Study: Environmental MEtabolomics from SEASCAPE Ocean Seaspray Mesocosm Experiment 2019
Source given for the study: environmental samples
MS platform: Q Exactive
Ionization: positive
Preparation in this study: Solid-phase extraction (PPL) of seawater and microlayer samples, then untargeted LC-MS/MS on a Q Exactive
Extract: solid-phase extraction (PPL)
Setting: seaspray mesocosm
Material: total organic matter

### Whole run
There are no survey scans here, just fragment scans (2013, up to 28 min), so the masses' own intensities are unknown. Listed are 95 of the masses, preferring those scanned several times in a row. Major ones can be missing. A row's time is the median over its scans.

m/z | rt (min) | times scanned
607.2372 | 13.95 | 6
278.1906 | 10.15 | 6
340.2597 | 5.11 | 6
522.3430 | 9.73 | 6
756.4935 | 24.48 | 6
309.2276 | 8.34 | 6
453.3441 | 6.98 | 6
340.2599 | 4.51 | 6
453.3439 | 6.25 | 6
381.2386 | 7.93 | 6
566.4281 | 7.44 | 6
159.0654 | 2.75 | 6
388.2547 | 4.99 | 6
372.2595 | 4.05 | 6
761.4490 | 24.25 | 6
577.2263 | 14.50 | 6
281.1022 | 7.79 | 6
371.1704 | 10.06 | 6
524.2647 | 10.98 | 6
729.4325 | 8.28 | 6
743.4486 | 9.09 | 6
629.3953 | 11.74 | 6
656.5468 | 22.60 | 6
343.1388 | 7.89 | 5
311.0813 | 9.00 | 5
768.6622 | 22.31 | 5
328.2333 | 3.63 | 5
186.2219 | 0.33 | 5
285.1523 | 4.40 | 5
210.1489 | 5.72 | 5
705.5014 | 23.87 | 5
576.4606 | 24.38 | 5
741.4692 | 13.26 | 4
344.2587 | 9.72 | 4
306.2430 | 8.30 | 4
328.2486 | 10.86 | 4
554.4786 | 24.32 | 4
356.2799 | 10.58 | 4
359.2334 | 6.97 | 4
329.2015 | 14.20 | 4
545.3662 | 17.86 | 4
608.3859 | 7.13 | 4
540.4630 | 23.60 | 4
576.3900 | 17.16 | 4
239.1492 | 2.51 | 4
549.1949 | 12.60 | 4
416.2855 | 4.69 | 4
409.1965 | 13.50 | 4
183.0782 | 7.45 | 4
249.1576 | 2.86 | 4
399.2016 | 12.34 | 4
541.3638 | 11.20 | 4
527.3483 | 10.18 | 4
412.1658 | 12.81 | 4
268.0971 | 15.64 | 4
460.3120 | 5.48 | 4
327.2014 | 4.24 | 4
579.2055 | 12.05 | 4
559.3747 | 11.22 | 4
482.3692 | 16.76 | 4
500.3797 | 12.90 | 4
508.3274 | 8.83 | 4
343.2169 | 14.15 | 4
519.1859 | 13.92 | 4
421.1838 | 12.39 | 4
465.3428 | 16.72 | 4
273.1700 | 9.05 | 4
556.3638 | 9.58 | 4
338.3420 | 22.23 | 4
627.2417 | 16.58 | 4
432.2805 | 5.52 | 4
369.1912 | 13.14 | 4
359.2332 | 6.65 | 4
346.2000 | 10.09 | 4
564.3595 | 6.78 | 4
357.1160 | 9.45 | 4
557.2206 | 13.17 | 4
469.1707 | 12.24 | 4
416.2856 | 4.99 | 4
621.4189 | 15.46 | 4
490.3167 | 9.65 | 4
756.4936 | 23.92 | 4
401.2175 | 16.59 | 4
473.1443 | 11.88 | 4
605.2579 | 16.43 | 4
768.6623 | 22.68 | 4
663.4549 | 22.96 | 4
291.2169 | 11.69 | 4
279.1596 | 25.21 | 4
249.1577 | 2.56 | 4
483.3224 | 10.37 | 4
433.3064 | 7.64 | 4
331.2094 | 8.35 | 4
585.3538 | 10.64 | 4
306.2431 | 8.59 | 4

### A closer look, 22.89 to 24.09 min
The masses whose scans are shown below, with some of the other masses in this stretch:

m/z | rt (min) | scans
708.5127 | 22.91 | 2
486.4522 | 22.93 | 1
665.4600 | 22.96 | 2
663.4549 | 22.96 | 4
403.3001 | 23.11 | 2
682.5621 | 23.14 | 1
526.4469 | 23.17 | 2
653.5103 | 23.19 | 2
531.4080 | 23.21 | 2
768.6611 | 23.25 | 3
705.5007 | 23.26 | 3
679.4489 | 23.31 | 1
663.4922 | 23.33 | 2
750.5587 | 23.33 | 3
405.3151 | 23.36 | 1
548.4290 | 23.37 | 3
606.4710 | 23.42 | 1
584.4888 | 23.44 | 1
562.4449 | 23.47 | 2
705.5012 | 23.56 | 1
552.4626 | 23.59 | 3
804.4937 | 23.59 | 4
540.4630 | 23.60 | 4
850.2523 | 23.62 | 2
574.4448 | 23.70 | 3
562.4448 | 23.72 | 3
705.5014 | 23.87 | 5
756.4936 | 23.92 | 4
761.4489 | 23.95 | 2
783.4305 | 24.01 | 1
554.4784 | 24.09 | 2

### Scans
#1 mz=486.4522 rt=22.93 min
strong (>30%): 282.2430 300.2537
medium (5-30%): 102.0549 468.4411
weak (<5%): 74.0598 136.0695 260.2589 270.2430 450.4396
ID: Tentatively the lipid Cer 29:0;O3 (C29H59NO4, [M+H]+).
Assigned peaks: 102.0549 C4H8NO2+; 300.2537 C17H34NO3+; 468.4411 C29H58NO3+ (loss of H2O)

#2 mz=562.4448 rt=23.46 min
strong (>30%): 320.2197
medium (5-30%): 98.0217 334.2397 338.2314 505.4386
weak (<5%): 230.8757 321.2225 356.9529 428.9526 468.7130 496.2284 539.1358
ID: Ion C32H61NNaO5+, likely [M+Na]+ of C32H61NO5; structure open. A better scan would help confirm this.
Possible structures for C32H61NO5 [M+Na]+ (probability): 2-(8-pentadecanoyloxypentadecanoylamino)acetic acid, CCCCCCCCCCCCCCC(=O)OC(CCCCCCC)CCCCCCC(=O)NCC(=O)O, p=0.10; 2-(8-tetradecanoyloxyhexadecanoylamino)acetic acid, CCCCCCCCCCCCCC(=O)OC(CCCCCCCC)CCCCCCC(=O)NCC(=O)O, p=0.06; CC(C)CCCCCCCCCCCC(=O)OC(CCCCCCCCCC(C)C)CC(=O)NCC(=O)O, p=0.05; CC(C)CCCCCCCCCCCC(CC(=O)NCC(=O)O)OC(=O)CCCCCCCCCC(C)C (in silico), p=0.04; CCCCCCCCCCCCCC(=O)OC(CCCCCCCCCCCCC)CC(=O)NCC(=O)O (in silico), p=0.03; none of these, p=0.72
Assigned peaks: 98.0217 C2H5NNaO2+; 320.2197 C17H31NNaO3+; 338.2314 C17H33NNaO4+

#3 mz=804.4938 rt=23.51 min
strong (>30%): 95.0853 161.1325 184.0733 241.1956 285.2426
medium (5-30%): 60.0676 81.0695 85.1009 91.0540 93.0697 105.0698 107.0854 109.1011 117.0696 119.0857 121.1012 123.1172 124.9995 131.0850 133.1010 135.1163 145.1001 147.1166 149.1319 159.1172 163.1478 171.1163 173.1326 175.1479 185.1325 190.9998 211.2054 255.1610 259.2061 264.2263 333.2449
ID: Low-mass fragments fit 173.1326 C13H17+, 163.1478 C12H19+, 161.1325 C12H17+, 159.1172 C12H15+, 147.1166 C11H15+, 133.1010 C10H13+, 123.1172 C9H15+, 121.1012 C9H13+, 119.0857 C9H11+, 117.0696 C9H9+, 109.1011 C8H13+, 107.0854 C8H11+, 105.0698 C8H9+, 95.0853 C7H11+, 93.0697 C7H9+, 91.0540 C7H7+, 85.1009 C6H13+, 81.0695 C6H9+.

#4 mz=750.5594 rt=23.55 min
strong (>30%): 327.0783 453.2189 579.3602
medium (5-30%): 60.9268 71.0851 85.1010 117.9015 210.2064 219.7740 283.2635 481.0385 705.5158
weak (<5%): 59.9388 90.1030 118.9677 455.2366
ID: Low-mass fragments fit 85.1010 C6H13+, 71.0851 C5H11+.

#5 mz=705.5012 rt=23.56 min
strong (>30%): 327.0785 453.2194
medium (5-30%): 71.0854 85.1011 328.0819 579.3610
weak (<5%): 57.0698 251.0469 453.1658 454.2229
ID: Ion formula probably C45H70O4P+. Class: Organic phosphoric acids and derivatives.
Possible structures for C45H69O4P [M+H]+ (probability): tris(2-nonylphenyl) phosphate, CCCCCCCCCc1ccccc1OP(=O)(Oc1ccccc1CCCCCCCCC)Oc1ccccc1CCCCCCCCC, p=0.09; tris[2-(7-methyloctyl)phenyl] phosphate, CC(C)CCCCCCc1ccccc1OP(=O)(Oc1ccccc1CCCCCCC(C)C)Oc1ccccc1CCCCCCC(C)C, p=0.07; tris(4-nonylphenyl) phosphate, CCCCCCCCCc1ccc(OP(=O)(Oc2ccc(CCCCCCCCC)cc2)Oc2ccc(CCCCCCCCC)cc2)cc1, p=0.07; CCCCCCC(C)(C)c1ccc(OP(=O)(Oc2ccc(C(C)(C)CCCCCC)cc2)Oc2ccc(C(C)(C)CCCCCC)cc2)cc1 (in silico), p=0.04; none of these, p=0.73
Assigned peaks: 71.0854 C5H11+; 85.1011 C6H13+; 327.0785 C18H16O4P+; 453.2194 C27H34O4P+; 579.3610 C36H52O4P+

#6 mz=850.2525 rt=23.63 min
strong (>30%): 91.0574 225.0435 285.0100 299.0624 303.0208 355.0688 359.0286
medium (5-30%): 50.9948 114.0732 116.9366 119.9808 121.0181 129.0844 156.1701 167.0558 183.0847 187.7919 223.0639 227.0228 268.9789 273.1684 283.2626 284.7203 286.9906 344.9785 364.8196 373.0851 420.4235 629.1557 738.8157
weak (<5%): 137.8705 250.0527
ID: Reads as siloxane background ion.

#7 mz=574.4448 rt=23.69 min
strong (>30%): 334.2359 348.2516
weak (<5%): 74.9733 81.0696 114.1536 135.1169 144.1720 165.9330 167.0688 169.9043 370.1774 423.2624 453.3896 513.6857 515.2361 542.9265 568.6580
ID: Ion C33H61NNaO5+, likely [M+Na]+ of C33H61NO5; structure open. A better scan would help confirm this.
Possible structures for C33H61NO5 [M+Na]+ (probability): CC(C)CCCCCCCC=CCCC(=O)OC(CCCCCCCCCCC(C)C)CC(=O)NCC(=O)O, p=0.21; 2-[8-[(Z)-pentadec-9-enoyl]oxyhexadecanoylamino]acetic acid, CCCCCC=CCCCCCCCC(=O)OC(CCCCCCCC)CCCCCCC(=O)NCC(=O)O, p=0.12; none of these, p=0.67
Assigned peaks: 135.1169 C10H15+; 334.2359 C18H33NNaO3+; 348.2516 C19H35NNaO3+

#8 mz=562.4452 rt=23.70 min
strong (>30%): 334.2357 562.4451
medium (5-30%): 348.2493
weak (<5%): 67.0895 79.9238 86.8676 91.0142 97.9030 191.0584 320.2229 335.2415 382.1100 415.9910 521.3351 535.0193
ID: Ion C32H61NNaO5+, likely [M+Na]+ of C32H61NO5; structure open. Class: Carboxylic acids and derivatives. A better scan would help confirm this.
Possible structures for C32H61NO5 [M+Na]+ (probability): 2-(8-pentadecanoyloxypentadecanoylamino)acetic acid, CCCCCCCCCCCCCCC(=O)OC(CCCCCCC)CCCCCCC(=O)NCC(=O)O, p=0.10; 2-(8-tetradecanoyloxyhexadecanoylamino)acetic acid, CCCCCCCCCCCCCC(=O)OC(CCCCCCCC)CCCCCCC(=O)NCC(=O)O, p=0.06; CC(C)CCCCCCCCCCCC(=O)OC(CCCCCCCCCC(C)C)CC(=O)NCC(=O)O, p=0.05; CC(C)CCCCCCCCCCCC(CC(=O)NCC(=O)O)OC(=O)CCCCCCCCCC(C)C (in silico), p=0.04; CCCCCCCCCCCCCC(=O)OC(CCCCCCCCCCCCC)CC(=O)NCC(=O)O (in silico), p=0.03; none of these, p=0.72
Assigned peaks: 334.2357 C18H33NNaO3+; 562.4451 C32H61NNaO5+ (precursor)

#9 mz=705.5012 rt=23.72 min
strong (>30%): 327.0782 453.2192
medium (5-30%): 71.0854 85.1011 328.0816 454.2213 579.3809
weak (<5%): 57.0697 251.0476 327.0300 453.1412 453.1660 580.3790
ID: Ion formula probably C45H70O4P+.
Possible structures for C45H69O4P [M+H]+ (probability): tris(2-nonylphenyl) phosphate, CCCCCCCCCc1ccccc1OP(=O)(Oc1ccccc1CCCCCCCCC)Oc1ccccc1CCCCCCCCC, p=0.09; tris[2-(7-methyloctyl)phenyl] phosphate, CC(C)CCCCCCc1ccccc1OP(=O)(Oc1ccccc1CCCCCCC(C)C)Oc1ccccc1CCCCCCC(C)C, p=0.07; tris(4-nonylphenyl) phosphate, CCCCCCCCCc1ccc(OP(=O)(Oc2ccc(CCCCCCCCC)cc2)Oc2ccc(CCCCCCCCC)cc2)cc1, p=0.07; CCCCCCC(C)(C)c1ccc(OP(=O)(Oc2ccc(C(C)(C)CCCCCC)cc2)Oc2ccc(C(C)(C)CCCCCC)cc2)cc1 (in silico), p=0.04; none of these, p=0.73
Assigned peaks: 57.0697 C4H9+; 71.0854 C5H11+; 85.1011 C6H13+; 327.0782 C18H16O4P+; 453.2192 C27H34O4P+

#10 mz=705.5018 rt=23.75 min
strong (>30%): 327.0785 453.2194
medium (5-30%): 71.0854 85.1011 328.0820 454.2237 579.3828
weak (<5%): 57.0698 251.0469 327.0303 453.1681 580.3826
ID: Ion formula probably C45H70O4P+.
Possible structures for C45H69O4P [M+H]+ (probability): tris(2-nonylphenyl) phosphate, CCCCCCCCCc1ccccc1OP(=O)(Oc1ccccc1CCCCCCCCC)Oc1ccccc1CCCCCCCCC, p=0.09; tris[2-(7-methyloctyl)phenyl] phosphate, CC(C)CCCCCCc1ccccc1OP(=O)(Oc1ccccc1CCCCCCC(C)C)Oc1ccccc1CCCCCCC(C)C, p=0.07; tris(4-nonylphenyl) phosphate, CCCCCCCCCc1ccc(OP(=O)(Oc2ccc(CCCCCCCCC)cc2)Oc2ccc(CCCCCCCCC)cc2)cc1, p=0.07; CCCCCCC(C)(C)c1ccc(OP(=O)(Oc2ccc(C(C)(C)CCCCCC)cc2)Oc2ccc(C(C)(C)CCCCCC)cc2)cc1 (in silico), p=0.04; none of these, p=0.73
Assigned peaks: 71.0854 C5H11+; 85.1011 C6H13+; 327.0785 C18H16O4P+; 453.2194 C27H34O4P+

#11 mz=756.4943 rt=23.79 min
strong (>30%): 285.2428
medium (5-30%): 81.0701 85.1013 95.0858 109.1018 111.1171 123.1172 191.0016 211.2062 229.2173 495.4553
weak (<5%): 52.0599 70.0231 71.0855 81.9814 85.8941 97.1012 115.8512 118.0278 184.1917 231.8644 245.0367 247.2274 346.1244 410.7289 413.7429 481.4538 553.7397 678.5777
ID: Likely the lipid SQDG 28:0 (C37H70O12S, [M+NH4]+).
Assigned peaks: 71.0855 C5H11+; 81.0701 C6H9+; 85.1013 C6H13+; 95.0858 C7H11+; 109.1018 C8H13+; 111.1171 C8H15+; 123.1172 C9H15+; 191.0016 C6H7O5S+; 211.2062 C14H27O+; 229.2173 C14H29O2+; 285.2428 C17H33O3+; 495.4553 C35H59O+

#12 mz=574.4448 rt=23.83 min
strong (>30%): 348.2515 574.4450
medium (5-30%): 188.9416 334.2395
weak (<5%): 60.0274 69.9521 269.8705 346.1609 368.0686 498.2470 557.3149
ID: Ion C33H61NNaO5+, likely [M+Na]+ of C33H61NO5; structure open. A better scan would help confirm this.
Possible structures for C33H61NO5 [M+Na]+ (probability): CC(C)CCCCCCCC=CCCC(=O)OC(CCCCCCCCCCC(C)C)CC(=O)NCC(=O)O, p=0.19; 2-[8-[(Z)-pentadec-9-enoyl]oxyhexadecanoylamino]acetic acid, CCCCCC=CCCCCCCCC(=O)OC(CCCCCCCC)CCCCCCC(=O)NCC(=O)O, p=0.11; none of these, p=0.70
Assigned peaks: 348.2515 C19H35NNaO3+; 574.4450 C33H61NNaO5+ (precursor)

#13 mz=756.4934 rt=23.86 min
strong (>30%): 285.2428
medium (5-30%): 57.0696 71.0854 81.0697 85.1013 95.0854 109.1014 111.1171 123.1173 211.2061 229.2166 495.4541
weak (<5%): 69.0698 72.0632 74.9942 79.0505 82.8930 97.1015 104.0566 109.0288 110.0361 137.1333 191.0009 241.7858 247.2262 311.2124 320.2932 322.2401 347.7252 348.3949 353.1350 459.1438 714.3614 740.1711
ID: Likely the lipid SQDG 28:0 (C37H70O12S, [M+NH4]+).
Assigned peaks: 57.0696 C4H9+; 71.0854 C5H11+; 81.0697 C6H9+; 85.1013 C6H13+; 95.0854 C7H11+; 109.1014 C8H13+; 111.1171 C8H15+; 123.1173 C9H15+; 191.0009 C6H7O5S+; 211.2061 C14H27O+; 229.2166 C14H29O2+; 285.2428 C17H33O3+

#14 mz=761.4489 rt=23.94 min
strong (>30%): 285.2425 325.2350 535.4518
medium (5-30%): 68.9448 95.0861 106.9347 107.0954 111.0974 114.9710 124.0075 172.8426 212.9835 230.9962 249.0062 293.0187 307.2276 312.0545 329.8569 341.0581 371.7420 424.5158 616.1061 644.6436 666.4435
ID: Elutes with scan 11, and together they fit one molecule, C37H70O12S, as [M+NH4]+ there and [M+Na]+ here. That would make the ion C37H70NaO12S+.
Assigned peaks: 95.0861 C7H11+; 212.9835 C6H6NaO5S+; 230.9962 C8H7O6S+; 249.0062 C8H9O7S+; 285.2425 C17H33O3+; 307.2276 C19H31O3+; 325.2350 C17H34NaO4+; 535.4518 C32H64NaO2S+

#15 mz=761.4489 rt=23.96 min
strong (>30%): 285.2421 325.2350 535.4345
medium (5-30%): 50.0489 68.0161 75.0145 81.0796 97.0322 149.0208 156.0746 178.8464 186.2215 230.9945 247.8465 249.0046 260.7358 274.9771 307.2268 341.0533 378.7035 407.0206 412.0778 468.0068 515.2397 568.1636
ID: Appears at about the same time as scan 11, and the two masses fit one molecule, C37H70O12S, as [M+NH4]+ there and [M+Na]+ here. Tentatively the lipid SQDG 28:0 (C37H70O12S, [M+Na]+).
Assigned peaks: 149.0208 C6H6NaO3+; 230.9945 C6H8NaO6S+; 249.0046 C6H10NaO7S+; 285.2421 C17H33O3+; 307.2268 C19H31O3+; 325.2350 C17H34NaO4+; 341.0533 C11H17O10S+

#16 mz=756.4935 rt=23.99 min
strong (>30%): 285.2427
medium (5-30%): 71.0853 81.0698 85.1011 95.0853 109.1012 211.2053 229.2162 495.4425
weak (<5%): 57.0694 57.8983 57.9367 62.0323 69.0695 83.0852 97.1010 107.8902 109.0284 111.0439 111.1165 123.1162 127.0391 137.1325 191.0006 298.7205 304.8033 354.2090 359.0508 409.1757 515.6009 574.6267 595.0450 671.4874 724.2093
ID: Likely the lipid SQDG 28:0 (C37H70O12S, [M+NH4]+).
Assigned peaks: 71.0853 C5H11+; 81.0698 C6H9+; 85.1011 C6H13+; 95.0853 C7H11+; 97.1010 C7H13+; 109.1012 C8H13+; 123.1162 C9H15+; 191.0006 C6H7O5S+; 211.2053 C14H27O+; 229.2162 C14H29O2+; 285.2427 C17H33O3+; 495.4425 C31H59O4+

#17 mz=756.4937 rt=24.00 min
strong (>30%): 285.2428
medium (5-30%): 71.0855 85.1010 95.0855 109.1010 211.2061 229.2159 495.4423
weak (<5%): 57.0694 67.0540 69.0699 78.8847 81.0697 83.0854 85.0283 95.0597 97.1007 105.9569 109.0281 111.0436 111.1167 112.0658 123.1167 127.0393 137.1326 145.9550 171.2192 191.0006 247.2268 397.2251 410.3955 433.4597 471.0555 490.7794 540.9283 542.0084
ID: Likely the lipid SQDG 28:0 (C37H70O12S, [M+NH4]+).
Assigned peaks: 71.0855 C5H11+; 81.0697 C6H9+; 85.1010 C6H13+; 95.0855 C7H11+; 97.1007 C7H13+; 109.1010 C8H13+; 123.1167 C9H15+; 191.0006 C6H7O5S+; 211.2061 C14H27O+; 229.2159 C14H29O2+; 285.2428 C17H33O3+; 495.4423 C31H59O4+

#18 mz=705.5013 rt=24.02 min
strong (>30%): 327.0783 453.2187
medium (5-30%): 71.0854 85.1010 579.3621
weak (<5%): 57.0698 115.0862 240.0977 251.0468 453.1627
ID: Ion formula probably C45H70O4P+. Class: Organic phosphoric acids and derivatives.
Possible structures for C45H69O4P [M+H]+ (probability): tris(2-nonylphenyl) phosphate, CCCCCCCCCc1ccccc1OP(=O)(Oc1ccccc1CCCCCCCCC)Oc1ccccc1CCCCCCCCC, p=0.09; tris[2-(7-methyloctyl)phenyl] phosphate, CC(C)CCCCCCc1ccccc1OP(=O)(Oc1ccccc1CCCCCCC(C)C)Oc1ccccc1CCCCCCC(C)C, p=0.07; tris(4-nonylphenyl) phosphate, CCCCCCCCCc1ccc(OP(=O)(Oc2ccc(CCCCCCCCC)cc2)Oc2ccc(CCCCCCCCC)cc2)cc1, p=0.07; CCCCCCC(C)(C)c1ccc(OP(=O)(Oc2ccc(C(C)(C)CCCCCC)cc2)Oc2ccc(C(C)(C)CCCCCC)cc2)cc1 (in silico), p=0.04; none of these, p=0.73
Assigned peaks: 57.0698 C4H9+; 71.0854 C5H11+; 85.1010 C6H13+; 327.0783 C18H16O4P+; 453.2187 C27H34O4P+; 579.3621 C36H52O4P+

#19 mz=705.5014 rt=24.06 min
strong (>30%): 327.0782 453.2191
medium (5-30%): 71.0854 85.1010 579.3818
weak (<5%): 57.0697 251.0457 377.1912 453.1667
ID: Ion formula probably C45H70O4P+.
Possible structures for C45H69O4P [M+H]+ (probability): tris(2-nonylphenyl) phosphate, CCCCCCCCCc1ccccc1OP(=O)(Oc1ccccc1CCCCCCCCC)Oc1ccccc1CCCCCCCCC, p=0.09; tris[2-(7-methyloctyl)phenyl] phosphate, CC(C)CCCCCCc1ccccc1OP(=O)(Oc1ccccc1CCCCCCC(C)C)Oc1ccccc1CCCCCCC(C)C, p=0.07; tris(4-nonylphenyl) phosphate, CCCCCCCCCc1ccc(OP(=O)(Oc2ccc(CCCCCCCCC)cc2)Oc2ccc(CCCCCCCCC)cc2)cc1, p=0.07; CCCCCCC(C)(C)c1ccc(OP(=O)(Oc2ccc(C(C)(C)CCCCCC)cc2)Oc2ccc(C(C)(C)CCCCCC)cc2)cc1 (in silico), p=0.04; none of these, p=0.73
Assigned peaks: 71.0854 C5H11+; 85.1010 C6H13+; 327.0782 C18H16O4P+; 453.2191 C27H34O4P+

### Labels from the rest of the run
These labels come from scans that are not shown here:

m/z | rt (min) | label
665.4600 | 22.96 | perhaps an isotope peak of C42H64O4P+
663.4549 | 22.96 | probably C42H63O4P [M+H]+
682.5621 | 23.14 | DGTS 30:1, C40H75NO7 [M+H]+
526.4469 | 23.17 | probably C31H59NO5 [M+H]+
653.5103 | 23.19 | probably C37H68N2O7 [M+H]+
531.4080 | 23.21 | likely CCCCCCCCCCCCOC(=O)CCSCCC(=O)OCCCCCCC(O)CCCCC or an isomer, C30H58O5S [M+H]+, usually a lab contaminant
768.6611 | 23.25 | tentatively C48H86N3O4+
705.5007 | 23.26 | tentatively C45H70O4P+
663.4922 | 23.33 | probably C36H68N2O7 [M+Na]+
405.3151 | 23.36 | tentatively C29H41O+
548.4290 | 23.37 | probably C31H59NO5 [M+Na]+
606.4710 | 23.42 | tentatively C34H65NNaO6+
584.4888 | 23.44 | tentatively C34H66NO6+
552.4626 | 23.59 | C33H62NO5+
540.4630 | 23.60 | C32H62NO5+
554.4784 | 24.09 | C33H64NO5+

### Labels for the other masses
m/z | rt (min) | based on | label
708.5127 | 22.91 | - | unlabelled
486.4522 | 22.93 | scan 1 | tentatively Cer 29:0;O3, C29H59NO4 [M+H]+
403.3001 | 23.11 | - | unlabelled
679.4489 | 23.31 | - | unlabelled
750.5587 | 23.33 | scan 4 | unlabelled
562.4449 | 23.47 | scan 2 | probably C32H61NO5 [M+Na]+
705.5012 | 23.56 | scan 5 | tentatively C45H70O4P+
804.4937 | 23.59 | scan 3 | unlabelled
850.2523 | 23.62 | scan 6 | probably a siloxane background ion
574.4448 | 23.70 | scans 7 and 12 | probably C33H61NO5 [M+Na]+
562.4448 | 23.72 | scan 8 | probably C32H61NO5 [M+Na]+
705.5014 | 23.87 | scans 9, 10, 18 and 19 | tentatively C45H70O4P+
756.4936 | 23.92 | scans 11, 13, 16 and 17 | likely SQDG 28:0, C37H70O12S [M+NH4]+
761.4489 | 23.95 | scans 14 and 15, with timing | probably [M+Na]+ of the molecule that gives 756.4936 (likely SQDG 28:0)
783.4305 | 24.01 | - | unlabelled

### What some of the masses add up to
- At 23.92 min, 2 masses probably come from one molecule, likely SQDG 28:0 (C37H70O12S): 756.4936 [M+NH4]+ and 761.4489 [M+Na]+.